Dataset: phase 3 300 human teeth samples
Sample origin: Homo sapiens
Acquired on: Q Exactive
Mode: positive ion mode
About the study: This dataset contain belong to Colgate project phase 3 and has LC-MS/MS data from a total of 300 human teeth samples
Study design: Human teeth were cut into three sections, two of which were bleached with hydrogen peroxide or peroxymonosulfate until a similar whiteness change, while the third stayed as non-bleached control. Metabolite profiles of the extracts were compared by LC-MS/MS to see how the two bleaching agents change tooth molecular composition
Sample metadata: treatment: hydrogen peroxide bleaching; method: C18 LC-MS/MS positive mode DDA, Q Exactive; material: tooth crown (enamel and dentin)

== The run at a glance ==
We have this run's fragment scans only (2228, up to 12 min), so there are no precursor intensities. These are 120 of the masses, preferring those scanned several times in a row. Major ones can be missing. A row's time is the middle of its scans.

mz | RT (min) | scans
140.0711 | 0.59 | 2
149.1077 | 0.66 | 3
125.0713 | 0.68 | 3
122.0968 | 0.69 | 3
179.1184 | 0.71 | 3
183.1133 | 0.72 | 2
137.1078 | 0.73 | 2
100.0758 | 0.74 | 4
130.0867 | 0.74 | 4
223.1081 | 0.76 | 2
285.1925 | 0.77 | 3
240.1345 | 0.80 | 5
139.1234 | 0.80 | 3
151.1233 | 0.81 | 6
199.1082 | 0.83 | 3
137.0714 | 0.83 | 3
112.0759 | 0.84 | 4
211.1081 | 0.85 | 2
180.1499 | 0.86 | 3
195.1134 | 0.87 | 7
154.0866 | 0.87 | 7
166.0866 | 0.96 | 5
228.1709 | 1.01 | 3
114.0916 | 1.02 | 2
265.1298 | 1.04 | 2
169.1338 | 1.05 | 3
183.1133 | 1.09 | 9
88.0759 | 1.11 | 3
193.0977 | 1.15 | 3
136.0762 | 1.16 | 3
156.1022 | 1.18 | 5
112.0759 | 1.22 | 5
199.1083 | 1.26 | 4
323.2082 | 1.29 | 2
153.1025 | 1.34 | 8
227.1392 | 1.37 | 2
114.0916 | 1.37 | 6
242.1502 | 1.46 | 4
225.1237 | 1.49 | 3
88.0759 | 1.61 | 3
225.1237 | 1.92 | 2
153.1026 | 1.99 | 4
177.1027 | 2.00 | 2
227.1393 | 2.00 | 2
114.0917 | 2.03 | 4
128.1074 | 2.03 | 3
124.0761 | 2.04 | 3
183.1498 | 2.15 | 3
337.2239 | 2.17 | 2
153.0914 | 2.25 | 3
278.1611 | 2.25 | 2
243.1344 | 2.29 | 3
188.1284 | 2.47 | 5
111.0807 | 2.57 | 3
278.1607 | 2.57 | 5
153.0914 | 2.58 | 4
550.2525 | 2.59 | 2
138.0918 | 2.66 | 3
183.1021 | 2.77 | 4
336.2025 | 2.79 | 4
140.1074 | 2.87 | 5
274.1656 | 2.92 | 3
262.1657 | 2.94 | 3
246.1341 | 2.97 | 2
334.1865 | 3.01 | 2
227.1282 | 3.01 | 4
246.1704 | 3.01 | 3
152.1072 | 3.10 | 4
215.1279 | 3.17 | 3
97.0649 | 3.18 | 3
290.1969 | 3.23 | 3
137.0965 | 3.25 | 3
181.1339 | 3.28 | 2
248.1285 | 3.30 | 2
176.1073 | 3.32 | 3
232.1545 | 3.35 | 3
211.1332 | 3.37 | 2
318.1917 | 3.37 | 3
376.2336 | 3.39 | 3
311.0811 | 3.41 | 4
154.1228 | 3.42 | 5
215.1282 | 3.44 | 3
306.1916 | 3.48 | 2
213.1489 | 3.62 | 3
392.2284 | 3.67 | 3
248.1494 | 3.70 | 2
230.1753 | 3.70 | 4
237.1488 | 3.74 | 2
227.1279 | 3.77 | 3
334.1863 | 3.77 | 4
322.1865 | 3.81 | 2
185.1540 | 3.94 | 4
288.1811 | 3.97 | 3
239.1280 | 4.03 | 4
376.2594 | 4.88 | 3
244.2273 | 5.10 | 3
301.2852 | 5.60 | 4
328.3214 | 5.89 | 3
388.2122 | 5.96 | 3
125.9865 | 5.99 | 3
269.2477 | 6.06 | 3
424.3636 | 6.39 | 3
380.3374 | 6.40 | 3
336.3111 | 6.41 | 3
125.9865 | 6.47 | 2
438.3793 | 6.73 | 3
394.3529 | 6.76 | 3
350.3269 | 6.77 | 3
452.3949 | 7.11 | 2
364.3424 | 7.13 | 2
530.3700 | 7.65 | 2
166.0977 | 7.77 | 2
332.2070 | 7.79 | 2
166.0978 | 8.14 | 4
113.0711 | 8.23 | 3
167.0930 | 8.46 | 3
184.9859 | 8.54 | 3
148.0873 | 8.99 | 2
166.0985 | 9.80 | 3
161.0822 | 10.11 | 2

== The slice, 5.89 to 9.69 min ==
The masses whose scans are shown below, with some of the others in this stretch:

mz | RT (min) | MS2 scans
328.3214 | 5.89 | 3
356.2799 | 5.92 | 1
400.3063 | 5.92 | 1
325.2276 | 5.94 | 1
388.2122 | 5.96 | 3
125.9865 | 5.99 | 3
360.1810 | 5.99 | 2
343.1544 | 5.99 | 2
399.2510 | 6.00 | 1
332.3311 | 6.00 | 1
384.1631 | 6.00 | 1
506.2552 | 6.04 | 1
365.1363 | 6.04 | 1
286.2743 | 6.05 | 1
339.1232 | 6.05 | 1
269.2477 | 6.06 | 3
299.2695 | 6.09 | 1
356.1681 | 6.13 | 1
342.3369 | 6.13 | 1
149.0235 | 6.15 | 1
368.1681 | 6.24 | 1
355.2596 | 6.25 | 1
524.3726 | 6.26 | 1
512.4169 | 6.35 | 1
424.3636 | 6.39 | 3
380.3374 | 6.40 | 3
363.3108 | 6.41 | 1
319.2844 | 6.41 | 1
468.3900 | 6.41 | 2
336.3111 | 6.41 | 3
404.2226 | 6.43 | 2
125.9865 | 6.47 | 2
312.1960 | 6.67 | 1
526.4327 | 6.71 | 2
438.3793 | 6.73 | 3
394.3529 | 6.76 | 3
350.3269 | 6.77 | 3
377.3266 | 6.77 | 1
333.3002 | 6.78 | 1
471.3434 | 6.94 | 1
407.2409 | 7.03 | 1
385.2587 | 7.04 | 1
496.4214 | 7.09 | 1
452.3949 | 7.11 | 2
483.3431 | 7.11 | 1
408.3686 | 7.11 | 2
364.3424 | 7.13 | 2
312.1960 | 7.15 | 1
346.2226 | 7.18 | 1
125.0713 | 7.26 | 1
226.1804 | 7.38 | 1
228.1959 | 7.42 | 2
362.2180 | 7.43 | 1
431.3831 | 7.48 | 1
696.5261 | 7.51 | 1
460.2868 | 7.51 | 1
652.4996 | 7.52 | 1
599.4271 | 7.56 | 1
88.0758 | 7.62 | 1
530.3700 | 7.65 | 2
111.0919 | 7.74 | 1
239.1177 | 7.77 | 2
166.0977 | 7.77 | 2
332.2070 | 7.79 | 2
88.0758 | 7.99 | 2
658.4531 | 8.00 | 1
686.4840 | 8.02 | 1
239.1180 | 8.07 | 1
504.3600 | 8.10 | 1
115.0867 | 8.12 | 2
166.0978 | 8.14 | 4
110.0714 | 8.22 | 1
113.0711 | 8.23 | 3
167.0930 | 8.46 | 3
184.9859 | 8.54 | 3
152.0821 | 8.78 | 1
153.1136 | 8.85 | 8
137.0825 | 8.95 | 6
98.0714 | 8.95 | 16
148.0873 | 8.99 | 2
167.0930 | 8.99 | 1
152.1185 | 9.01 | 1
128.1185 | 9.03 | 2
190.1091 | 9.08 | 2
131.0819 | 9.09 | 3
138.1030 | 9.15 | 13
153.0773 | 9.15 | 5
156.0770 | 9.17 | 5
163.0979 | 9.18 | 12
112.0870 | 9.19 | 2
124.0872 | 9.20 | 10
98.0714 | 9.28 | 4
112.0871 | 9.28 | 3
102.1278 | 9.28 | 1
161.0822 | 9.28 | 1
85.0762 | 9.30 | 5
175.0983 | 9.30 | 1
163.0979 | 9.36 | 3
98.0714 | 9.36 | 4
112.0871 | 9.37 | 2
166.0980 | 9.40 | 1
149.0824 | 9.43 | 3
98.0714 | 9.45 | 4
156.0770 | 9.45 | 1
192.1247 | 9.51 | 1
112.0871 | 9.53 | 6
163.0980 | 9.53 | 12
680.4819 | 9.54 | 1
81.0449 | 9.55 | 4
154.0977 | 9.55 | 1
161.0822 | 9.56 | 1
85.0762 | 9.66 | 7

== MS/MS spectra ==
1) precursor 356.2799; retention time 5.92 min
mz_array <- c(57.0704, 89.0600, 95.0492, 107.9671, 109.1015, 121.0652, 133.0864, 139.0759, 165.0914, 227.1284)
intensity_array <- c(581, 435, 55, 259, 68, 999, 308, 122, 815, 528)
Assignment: The ion is C20H38NO4+.

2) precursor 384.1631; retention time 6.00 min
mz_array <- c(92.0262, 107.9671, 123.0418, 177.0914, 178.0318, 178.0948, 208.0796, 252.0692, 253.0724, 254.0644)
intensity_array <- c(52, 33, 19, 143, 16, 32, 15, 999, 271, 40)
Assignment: Ion C22H26NO3S+, likely [M+H]+ of C22H25NO3S; structure open.

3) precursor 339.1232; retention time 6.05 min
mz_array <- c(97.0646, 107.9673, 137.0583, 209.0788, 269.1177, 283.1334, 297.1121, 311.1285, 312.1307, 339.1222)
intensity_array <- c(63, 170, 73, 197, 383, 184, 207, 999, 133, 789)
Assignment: The ion is C20H19O5+.

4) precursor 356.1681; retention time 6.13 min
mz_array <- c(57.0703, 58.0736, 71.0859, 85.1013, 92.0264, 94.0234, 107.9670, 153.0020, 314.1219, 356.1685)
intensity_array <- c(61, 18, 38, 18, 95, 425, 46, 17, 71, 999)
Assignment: Neutral losses: C3H6 to 314.1219. Small ions: 71.0859 C5H11+, 57.0703 C4H9+.

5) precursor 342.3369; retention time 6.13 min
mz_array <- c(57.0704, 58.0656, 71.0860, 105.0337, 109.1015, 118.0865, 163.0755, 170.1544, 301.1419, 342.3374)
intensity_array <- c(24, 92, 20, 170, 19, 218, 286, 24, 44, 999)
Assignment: Ion C21H44NO2+, likely [M]+ of C21H44NO2; structure open.

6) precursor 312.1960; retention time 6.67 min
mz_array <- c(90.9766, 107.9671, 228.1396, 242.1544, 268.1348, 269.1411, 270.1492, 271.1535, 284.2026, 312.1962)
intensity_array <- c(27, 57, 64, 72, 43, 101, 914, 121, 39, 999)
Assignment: Ion C20H26NO2+, likely [M+H]+ of C20H25NO2; structure open.
Candidates for C20H25NO2 [M+H]+, with the chance of each:
  CC1=CC(=O)C(C(C)C)=CC1=Nc1cc(C(C)C)c(O)cc1C 0.23
  Cc1cn2c3c4c(cc(O)c13)C(C)(C(C)C)CCC4(C)CC2=O 0.06
  CC(C)C1=CC(=O)C2=C3NC(=O)C4=C3C(C)(CCC4)CCC12C (in silico) 0.03
  other 0.68

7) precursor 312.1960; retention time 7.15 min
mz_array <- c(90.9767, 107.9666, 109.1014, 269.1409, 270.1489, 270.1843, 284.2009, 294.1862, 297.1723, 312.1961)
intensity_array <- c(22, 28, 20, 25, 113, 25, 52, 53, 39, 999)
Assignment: Ion C20H26NO2+, likely [M+H]+ of C20H25NO2; structure open.
Candidates for C20H25NO2 [M+H]+, with the chance of each:
  CN(C)c1ccc(C=C2C(=O)C3CCC(C)(C2=O)C3(C)C)cc1 0.13
  CC1=CC(=O)C(C(C)C)=CC1=Nc1cc(C(C)C)c(O)cc1C 0.11
  other 0.76

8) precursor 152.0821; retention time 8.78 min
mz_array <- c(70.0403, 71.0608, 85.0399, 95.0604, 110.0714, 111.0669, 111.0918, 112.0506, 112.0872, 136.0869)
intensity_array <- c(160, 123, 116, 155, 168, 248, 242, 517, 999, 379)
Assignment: The ion is C7H10N3O+.

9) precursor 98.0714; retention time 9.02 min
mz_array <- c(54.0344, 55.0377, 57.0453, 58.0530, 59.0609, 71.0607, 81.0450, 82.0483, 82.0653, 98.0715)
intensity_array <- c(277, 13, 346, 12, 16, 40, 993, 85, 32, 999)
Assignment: The ion is C4H8N3+.

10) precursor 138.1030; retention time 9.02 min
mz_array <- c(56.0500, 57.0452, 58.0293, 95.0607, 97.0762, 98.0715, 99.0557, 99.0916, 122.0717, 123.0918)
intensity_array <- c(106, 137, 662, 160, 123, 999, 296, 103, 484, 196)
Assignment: The ion is C7H12N3+.

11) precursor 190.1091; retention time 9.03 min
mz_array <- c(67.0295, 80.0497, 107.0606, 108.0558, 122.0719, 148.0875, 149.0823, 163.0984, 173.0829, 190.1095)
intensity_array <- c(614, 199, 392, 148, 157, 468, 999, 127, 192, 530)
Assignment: The ion is C9H12N5+.

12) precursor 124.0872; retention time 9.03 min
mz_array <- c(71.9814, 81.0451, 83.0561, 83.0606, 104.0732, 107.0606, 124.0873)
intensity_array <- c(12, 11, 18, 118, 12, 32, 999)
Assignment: The ion is C6H10N3+.

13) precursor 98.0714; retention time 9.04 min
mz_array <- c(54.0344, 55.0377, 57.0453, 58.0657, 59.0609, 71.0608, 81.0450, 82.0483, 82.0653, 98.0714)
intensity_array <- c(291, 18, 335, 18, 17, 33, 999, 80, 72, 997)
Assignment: The ion is C4H8N3+.

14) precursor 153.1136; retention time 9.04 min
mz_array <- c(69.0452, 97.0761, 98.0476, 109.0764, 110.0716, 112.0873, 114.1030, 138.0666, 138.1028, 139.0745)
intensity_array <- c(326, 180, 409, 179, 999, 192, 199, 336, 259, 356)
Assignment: The ion is C7H13N4+.

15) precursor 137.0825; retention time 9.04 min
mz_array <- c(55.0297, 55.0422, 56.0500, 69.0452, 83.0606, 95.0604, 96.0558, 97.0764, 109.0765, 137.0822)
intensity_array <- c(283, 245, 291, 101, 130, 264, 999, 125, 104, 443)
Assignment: The ion is C6H9N4+.

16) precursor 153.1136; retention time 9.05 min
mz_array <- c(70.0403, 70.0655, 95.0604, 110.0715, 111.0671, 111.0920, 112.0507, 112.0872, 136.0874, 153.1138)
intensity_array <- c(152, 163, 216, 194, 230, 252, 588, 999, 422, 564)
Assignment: The ion is C7H13N4+.

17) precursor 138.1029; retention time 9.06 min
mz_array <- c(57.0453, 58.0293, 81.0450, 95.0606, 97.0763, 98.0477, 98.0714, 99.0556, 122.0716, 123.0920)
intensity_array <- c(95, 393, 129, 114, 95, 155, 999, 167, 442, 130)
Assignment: The ion is C7H12N3+.

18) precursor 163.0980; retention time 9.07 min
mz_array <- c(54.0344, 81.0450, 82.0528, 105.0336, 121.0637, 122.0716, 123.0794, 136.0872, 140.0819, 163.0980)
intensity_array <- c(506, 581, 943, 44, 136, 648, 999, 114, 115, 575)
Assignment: The ion is C8H11N4+.

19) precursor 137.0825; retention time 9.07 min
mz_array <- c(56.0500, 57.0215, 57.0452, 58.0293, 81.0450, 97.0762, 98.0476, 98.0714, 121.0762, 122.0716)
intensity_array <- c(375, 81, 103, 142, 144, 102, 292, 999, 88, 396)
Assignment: The ion is C6H9N4+.

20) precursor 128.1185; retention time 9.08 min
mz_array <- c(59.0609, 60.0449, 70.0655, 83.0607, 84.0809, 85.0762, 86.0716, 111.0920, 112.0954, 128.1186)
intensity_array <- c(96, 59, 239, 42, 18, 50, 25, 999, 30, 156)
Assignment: The ion is C6H14N3+.
Candidates for C6H13N3 [M+H]+, with the chance of each:
  2-(2-methyl-4,5-dihydroimidazol-1-yl)ethanamine, CC1=NCCN1CCN 0.10
  other 0.90

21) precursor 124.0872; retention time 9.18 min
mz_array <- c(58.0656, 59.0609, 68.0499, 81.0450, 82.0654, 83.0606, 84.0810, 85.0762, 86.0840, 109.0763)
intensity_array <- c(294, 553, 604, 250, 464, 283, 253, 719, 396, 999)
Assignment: The ion is C6H10N3+.

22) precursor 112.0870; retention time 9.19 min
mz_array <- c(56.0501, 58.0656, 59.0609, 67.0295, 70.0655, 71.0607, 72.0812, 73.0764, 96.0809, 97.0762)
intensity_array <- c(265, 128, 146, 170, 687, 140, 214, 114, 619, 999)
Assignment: Ion C5H10N3+, likely [M+H]+ of C5H9N3; structure open.

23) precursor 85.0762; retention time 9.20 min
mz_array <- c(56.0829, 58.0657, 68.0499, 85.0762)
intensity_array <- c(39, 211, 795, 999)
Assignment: Ion C4H9N2+, likely [M+H]+ of C4H8N2; structure open.

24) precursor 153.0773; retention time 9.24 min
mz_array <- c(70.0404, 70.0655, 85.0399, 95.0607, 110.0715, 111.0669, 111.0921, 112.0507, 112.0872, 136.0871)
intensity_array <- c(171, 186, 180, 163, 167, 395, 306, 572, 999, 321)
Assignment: Ion formula probably C6H9N4O+.

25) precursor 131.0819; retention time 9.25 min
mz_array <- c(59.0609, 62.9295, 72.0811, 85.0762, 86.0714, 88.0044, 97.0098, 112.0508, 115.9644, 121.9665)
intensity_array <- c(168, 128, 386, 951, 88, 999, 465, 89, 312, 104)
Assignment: Ion formula probably C5H11N2O2+. Much of the strong signal is not assigned to this ion.

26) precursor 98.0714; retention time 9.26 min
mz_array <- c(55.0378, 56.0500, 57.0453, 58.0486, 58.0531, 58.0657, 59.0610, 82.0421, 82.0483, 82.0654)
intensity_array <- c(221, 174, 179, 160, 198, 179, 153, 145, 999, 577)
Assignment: The ion is C4H8N3+. Much of the strong signal is not assigned to this ion.

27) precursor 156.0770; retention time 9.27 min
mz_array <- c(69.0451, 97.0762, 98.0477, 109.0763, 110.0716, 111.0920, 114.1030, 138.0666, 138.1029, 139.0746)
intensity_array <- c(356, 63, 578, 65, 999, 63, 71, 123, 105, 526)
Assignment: Likely histidine, NC(Cc1c[nH]cn1)C(=O)O (C6H9N3O2, [M+H]+).
Candidates for C6H9N3O2 [M+H]+, with the chance of each:
  histidine, NC(Cc1c[nH]cn1)C(=O)O 0.78
  other 0.22

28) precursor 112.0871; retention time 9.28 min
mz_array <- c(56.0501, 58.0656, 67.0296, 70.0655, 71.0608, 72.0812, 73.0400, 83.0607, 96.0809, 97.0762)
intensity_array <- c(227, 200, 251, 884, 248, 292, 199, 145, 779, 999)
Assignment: Ion C5H10N3+, likely [M+H]+ of C5H9N3; structure open.

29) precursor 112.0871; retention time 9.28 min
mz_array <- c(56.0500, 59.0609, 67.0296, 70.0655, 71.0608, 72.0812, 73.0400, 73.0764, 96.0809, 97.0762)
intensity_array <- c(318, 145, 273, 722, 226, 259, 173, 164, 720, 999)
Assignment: Ion C5H10N3+, likely [M+H]+ of C5H9N3; structure open.

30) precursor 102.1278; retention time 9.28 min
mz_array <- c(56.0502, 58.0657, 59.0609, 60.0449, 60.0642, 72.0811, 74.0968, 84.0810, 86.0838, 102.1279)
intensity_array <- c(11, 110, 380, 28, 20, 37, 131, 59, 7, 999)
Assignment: The ion is C6H16N+.

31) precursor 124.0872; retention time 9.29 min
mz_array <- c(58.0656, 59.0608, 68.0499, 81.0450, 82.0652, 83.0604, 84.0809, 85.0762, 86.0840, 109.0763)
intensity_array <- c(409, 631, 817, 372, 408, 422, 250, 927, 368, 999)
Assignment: The ion is C6H10N3+.

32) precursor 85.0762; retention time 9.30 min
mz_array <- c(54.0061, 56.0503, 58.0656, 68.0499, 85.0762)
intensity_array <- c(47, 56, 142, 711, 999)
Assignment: Ion C4H9N2+, likely [M+H]+ of C4H8N2; structure open.
Candidates for C4H8N2 [M+H]+, with the chance of each:
  4-aminobutanenitrile, N#CCCCN 0.06
  2-methylpropane-1,3-diimine, CC(C=N)C=N 0.04
  other 0.90

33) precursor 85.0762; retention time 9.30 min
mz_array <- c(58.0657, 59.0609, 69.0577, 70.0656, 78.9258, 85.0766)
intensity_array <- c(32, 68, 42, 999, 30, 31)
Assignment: Ion C4H9N2+, likely [M+H]+ of C4H8N2; structure open.

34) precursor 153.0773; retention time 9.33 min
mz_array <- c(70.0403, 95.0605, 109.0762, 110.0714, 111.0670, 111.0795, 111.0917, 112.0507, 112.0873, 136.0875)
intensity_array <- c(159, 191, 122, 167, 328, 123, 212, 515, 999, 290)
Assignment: Ion formula probably C6H9N4O+.

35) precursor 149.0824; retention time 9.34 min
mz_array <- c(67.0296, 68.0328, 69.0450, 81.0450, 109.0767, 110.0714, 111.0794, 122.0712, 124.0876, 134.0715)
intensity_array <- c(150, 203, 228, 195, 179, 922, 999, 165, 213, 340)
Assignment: Ion formula probably C7H9N4+.

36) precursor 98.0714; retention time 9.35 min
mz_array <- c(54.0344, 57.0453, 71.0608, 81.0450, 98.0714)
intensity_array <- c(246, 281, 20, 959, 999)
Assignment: Ion C4H8N3+, likely [M+H]+ of C4H7N3; structure open.

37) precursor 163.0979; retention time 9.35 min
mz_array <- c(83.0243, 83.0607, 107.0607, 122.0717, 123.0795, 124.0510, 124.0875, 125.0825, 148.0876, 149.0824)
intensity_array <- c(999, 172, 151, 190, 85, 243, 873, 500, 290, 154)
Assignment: The ion is C8H11N4+.

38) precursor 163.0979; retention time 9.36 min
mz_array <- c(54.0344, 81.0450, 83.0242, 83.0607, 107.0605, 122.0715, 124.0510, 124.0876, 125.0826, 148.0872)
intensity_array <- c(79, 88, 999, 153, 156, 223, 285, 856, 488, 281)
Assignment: The ion is C8H11N4+.

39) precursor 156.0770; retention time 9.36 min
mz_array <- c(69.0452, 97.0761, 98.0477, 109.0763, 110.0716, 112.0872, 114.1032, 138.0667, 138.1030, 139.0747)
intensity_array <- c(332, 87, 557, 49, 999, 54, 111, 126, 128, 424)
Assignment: Likely histidine, NC(Cc1c[nH]cn1)C(=O)O (C6H9N3O2, [M+H]+).
Candidates for C6H9N3O2 [M+H]+, with the chance of each:
  histidine, NC(Cc1c[nH]cn1)C(=O)O 0.78
  other 0.22

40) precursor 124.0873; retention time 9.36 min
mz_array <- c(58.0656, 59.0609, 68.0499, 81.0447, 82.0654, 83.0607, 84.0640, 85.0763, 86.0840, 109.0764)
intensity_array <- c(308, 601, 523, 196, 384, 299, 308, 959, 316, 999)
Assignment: The ion is C6H10N3+.

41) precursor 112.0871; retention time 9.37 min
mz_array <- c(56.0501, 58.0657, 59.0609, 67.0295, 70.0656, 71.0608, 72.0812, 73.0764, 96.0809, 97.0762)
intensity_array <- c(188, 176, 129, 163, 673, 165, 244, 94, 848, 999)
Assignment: Ion C5H10N3+, likely [M+H]+ of C5H9N3; structure open.

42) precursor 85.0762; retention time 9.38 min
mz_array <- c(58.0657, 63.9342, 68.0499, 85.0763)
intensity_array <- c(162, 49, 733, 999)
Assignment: Ion C4H9N2+, likely [M+H]+ of C4H8N2; structure open.

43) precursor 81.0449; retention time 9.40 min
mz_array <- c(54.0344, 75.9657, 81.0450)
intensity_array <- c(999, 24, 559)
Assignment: Ion C4H5N2+, likely [M+H]+ of C4H4N2; structure open. A better scan would help confirm this.
Candidates for C4H4N2 [M+H]+, with the chance of each:
  Pyrimidine, c1cncnc1 0.19
  Pyrazine, c1cnccn1 0.14
  Pyridazine, c1ccnnc1 0.11
  other 0.56

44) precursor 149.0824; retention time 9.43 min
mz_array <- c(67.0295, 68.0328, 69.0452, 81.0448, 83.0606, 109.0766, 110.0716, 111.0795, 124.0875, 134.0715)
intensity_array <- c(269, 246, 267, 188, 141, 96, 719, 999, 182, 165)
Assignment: Ion formula probably C7H9N4+.

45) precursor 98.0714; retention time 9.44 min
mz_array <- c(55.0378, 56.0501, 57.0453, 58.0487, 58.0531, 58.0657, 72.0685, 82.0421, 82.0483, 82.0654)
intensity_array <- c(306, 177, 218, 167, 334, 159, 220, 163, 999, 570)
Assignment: The ion is C4H8N3+. Much of the strong signal is not assigned to this ion.

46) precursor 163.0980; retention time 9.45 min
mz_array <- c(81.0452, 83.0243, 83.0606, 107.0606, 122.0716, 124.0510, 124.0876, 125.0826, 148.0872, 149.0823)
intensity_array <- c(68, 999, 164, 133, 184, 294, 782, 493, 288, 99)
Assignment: The ion is C8H11N4+.

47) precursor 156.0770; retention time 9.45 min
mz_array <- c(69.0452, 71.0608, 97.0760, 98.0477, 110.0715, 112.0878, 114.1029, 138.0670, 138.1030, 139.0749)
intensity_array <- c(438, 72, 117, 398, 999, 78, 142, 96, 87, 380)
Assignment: Likely histidine, NC(Cc1c[nH]cn1)C(=O)O (C6H9N3O2, [M+H]+).
Candidates for C6H9N3O2 [M+H]+, with the chance of each:
  histidine, NC(Cc1c[nH]cn1)C(=O)O 0.78
  other 0.22

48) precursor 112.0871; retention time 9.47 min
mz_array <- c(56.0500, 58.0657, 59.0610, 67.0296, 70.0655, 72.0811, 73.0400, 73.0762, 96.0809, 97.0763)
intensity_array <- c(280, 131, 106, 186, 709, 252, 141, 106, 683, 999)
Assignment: Ion C5H10N3+, likely [M+H]+ of C5H9N3; structure open.

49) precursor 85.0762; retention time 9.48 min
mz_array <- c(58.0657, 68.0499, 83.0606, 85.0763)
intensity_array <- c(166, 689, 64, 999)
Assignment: Ion C4H9N2+, likely [M+H]+ of C4H8N2; structure open.
Candidates for C4H8N2 [M+H]+, with the chance of each:
  4-aminobutanenitrile, N#CCCCN 0.12
  3,4-dihydro-2H-pyrrol-5-amine, NC1=NCCC1 0.04
  other 0.84

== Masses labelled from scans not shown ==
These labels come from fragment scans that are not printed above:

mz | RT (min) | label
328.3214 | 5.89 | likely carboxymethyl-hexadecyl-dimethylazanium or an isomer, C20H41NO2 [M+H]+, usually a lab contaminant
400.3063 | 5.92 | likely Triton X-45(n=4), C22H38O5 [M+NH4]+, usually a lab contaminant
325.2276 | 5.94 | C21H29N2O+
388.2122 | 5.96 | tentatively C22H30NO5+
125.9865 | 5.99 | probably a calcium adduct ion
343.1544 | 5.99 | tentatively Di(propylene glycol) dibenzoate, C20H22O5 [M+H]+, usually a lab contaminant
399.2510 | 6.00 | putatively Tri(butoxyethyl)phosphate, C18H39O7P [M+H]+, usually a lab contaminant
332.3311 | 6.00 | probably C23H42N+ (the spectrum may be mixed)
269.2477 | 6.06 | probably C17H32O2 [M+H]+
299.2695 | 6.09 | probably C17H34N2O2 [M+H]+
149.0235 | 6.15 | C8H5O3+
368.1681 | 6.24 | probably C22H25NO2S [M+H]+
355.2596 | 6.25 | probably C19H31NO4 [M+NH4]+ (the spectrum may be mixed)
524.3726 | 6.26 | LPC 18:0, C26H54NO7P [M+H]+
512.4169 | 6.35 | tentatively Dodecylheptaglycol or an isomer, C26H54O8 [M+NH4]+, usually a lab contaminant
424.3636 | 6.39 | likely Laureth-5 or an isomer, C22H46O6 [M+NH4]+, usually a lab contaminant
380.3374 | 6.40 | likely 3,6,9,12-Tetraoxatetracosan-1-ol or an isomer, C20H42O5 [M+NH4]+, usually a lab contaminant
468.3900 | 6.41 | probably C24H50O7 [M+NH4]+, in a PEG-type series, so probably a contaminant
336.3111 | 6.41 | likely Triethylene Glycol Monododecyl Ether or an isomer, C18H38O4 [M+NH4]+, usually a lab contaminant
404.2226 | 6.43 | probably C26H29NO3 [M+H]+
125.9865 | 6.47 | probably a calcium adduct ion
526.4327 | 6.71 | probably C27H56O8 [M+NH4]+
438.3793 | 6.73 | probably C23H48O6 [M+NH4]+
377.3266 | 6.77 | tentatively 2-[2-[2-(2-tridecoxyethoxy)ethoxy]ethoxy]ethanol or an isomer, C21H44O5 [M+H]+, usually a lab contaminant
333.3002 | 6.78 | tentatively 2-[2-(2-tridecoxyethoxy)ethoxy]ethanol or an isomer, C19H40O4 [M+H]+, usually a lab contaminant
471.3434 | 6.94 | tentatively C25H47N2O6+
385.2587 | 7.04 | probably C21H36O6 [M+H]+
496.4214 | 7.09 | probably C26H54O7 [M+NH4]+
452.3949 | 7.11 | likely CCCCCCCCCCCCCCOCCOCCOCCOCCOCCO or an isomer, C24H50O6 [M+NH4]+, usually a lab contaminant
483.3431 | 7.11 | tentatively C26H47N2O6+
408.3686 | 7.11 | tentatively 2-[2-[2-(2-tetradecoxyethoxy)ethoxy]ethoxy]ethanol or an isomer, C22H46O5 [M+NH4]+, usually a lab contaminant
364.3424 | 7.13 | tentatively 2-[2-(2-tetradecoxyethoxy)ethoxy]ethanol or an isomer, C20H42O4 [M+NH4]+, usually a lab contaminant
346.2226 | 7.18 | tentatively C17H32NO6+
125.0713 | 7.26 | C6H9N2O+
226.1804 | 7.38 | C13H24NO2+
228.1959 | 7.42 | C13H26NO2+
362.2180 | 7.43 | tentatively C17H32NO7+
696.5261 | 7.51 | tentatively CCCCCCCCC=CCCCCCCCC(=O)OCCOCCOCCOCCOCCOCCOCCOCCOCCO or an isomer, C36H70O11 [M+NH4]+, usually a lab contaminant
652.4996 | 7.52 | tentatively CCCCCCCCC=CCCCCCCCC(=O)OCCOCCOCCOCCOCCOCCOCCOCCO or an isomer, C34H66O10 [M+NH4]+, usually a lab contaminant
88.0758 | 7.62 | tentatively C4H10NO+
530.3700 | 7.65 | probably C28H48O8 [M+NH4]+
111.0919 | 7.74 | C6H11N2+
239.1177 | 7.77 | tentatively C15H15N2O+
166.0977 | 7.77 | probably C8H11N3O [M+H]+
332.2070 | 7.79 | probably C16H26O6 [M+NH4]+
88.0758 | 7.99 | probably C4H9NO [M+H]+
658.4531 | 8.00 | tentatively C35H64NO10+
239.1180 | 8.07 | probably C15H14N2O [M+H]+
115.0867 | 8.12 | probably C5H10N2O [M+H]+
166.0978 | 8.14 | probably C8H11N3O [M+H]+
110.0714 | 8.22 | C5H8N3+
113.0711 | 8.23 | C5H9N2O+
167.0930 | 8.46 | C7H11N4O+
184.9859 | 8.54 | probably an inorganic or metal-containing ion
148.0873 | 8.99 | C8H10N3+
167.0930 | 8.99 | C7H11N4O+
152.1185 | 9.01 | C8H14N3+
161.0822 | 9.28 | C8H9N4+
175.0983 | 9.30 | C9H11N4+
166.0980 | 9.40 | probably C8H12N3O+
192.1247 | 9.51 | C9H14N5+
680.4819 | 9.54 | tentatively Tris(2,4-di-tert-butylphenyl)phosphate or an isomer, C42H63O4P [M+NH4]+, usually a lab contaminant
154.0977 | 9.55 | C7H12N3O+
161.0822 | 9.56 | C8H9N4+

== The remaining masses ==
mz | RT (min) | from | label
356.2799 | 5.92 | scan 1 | C20H38NO4+
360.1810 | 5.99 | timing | probably [M+NH4]+ of the molecule that gives 343.1544 (tentatively Di(propylene glycol) dibenzoate), usually a lab contaminant
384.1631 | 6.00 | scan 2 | probably C22H25NO3S [M+H]+
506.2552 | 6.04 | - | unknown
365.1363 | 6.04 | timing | probably [M+Na]+ of the molecule that gives 343.1544 (tentatively Di(propylene glycol) dibenzoate), usually a lab contaminant
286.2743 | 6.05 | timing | probably [M+NH4]+ of the molecule that gives 269.2477 (C17H32O2)
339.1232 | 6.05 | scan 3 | C20H19O5+
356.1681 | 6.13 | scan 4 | unknown
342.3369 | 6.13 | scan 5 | probably C21H44NO2 [M]+
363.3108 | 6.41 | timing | probably [M+H]+ of the molecule that gives 380.3374 (likely 3,6,9,12-Tetraoxatetracosan-1-ol or an isomer), usually a lab contaminant
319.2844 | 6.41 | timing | probably [M+H]+ of the molecule that gives 336.3111 (likely Triethylene Glycol Monododecyl Ether or an isomer), usually a lab contaminant
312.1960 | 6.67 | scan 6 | probably C20H25NO2 [M+H]+
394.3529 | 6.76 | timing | probably [M+NH4]+ of the molecule that gives 377.3266 (C21H44O5), usually a lab contaminant
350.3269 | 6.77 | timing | probably [M+NH4]+ of the molecule that gives 333.3002 (tentatively 2-[2-(2-tridecoxyethoxy)ethoxy]ethanol or an isomer), usually a lab contaminant
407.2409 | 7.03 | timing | probably [M+Na]+ of the molecule that gives 385.2587 (C21H36O6)
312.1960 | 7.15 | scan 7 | probably C20H25NO2 [M+H]+
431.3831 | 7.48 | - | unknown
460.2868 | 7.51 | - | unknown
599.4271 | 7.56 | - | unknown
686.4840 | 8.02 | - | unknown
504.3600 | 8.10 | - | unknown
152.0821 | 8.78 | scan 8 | C7H10N3O+
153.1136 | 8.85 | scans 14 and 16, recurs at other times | C7H13N4+ (perhaps background, or a peak's tail)
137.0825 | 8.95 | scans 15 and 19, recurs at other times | C6H9N4+ (perhaps background, or a peak's tail)
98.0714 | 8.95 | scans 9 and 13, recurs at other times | C4H8N3+ (perhaps background, or a peak's tail)
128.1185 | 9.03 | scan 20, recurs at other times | C6H14N3+ (perhaps background, or a peak's tail)
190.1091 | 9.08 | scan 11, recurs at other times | C9H12N5+ (perhaps background, or a peak's tail)
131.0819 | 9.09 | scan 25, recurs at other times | tentatively C5H11N2O2+ (the spectrum may be mixed) (perhaps background, or a peak's tail)
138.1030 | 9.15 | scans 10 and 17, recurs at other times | C7H12N3+ (perhaps background, or a peak's tail)
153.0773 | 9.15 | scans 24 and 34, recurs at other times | tentatively C6H9N4O+ (perhaps background, or a peak's tail)
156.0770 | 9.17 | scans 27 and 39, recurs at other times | likely histidine, C6H9N3O2 [M+H]+ (perhaps background, or a peak's tail)
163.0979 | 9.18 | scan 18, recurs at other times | C8H11N4+ (perhaps background, or a peak's tail)
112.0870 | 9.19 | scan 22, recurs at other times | probably C5H9N3 [M+H]+ (perhaps background, or a peak's tail)
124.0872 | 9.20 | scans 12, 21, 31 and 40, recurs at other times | C6H10N3+ (perhaps background, or a peak's tail)
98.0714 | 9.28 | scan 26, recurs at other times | probably C4H8N3+ (the spectrum may be mixed) (perhaps background, or a peak's tail)
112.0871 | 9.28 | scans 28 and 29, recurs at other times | probably C5H9N3 [M+H]+ (perhaps background, or a peak's tail)
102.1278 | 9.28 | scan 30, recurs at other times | probably C6H16N+ (perhaps background, or a peak's tail)
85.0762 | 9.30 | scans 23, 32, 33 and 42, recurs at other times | probably C4H8N2 [M+H]+ (perhaps background, or a peak's tail)
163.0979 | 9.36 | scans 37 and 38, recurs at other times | C8H11N4+ (perhaps background, or a peak's tail)
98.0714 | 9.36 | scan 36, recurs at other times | probably C4H7N3 [M+H]+ (perhaps background, or a peak's tail)
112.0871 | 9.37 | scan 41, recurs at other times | probably C5H9N3 [M+H]+ (perhaps background, or a peak's tail)
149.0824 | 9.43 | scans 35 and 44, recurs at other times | tentatively C7H9N4+ (perhaps background, or a peak's tail)
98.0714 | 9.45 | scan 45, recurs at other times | probably C4H8N3+ (the spectrum may be mixed) (perhaps background, or a peak's tail)
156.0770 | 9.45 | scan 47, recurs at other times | likely histidine, C6H9N3O2 [M+H]+ (perhaps background, or a peak's tail)
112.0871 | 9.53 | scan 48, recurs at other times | probably C5H9N3 [M+H]+ (perhaps background, or a peak's tail)
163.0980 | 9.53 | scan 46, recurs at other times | C8H11N4+ (perhaps background, or a peak's tail)
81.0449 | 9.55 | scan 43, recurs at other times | probably C4H4N2 [M+H]+ (perhaps background, or a peak's tail)
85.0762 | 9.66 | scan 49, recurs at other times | probably C4H8N2 [M+H]+ (perhaps background, or a peak's tail)

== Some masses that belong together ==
- At 5.99 min, 3 masses probably come from one molecule, tentatively Di(propylene glycol) dibenzoate (C20H22O5), usually a lab contaminant: 343.1544 [M+H]+, 365.1363 [M+Na]+ and 360.1810 [M+NH4]+.
- At 6.06 min, 2 masses probably come from one molecule, C17H32O2: 269.2477 [M+H]+ and 286.2743 [M+NH4]+.
- At 6.40 min, 2 masses probably come from one molecule, likely 3,6,9,12-Tetraoxatetracosan-1-ol or an isomer (C20H42O5), usually a lab contaminant: 380.3374 [M+NH4]+ and 363.3108 [M+H]+.
- At 6.41 min, 2 masses probably come from one molecule, likely Triethylene Glycol Monododecyl Ether or an isomer (C18H38O4), usually a lab contaminant: 336.3111 [M+NH4]+ and 319.2844 [M+H]+.
- At 6.77 min, 2 masses probably come from one molecule, tentatively 2-[2-[2-(2-tridecoxyethoxy)ethoxy]ethoxy]ethanol or an isomer (C21H44O5), usually a lab contaminant: 377.3266 [M+H]+ and 394.3529 [M+NH4]+.
- At 6.78 min, 2 masses probably come from one molecule, tentatively 2-[2-(2-tridecoxyethoxy)ethoxy]ethanol or an isomer (C19H40O4), usually a lab contaminant: 333.3002 [M+H]+ and 350.3269 [M+NH4]+.
- At 7.04 min, 2 masses probably come from one molecule, C21H36O6: 385.2587 [M+H]+ and 407.2409 [M+Na]+.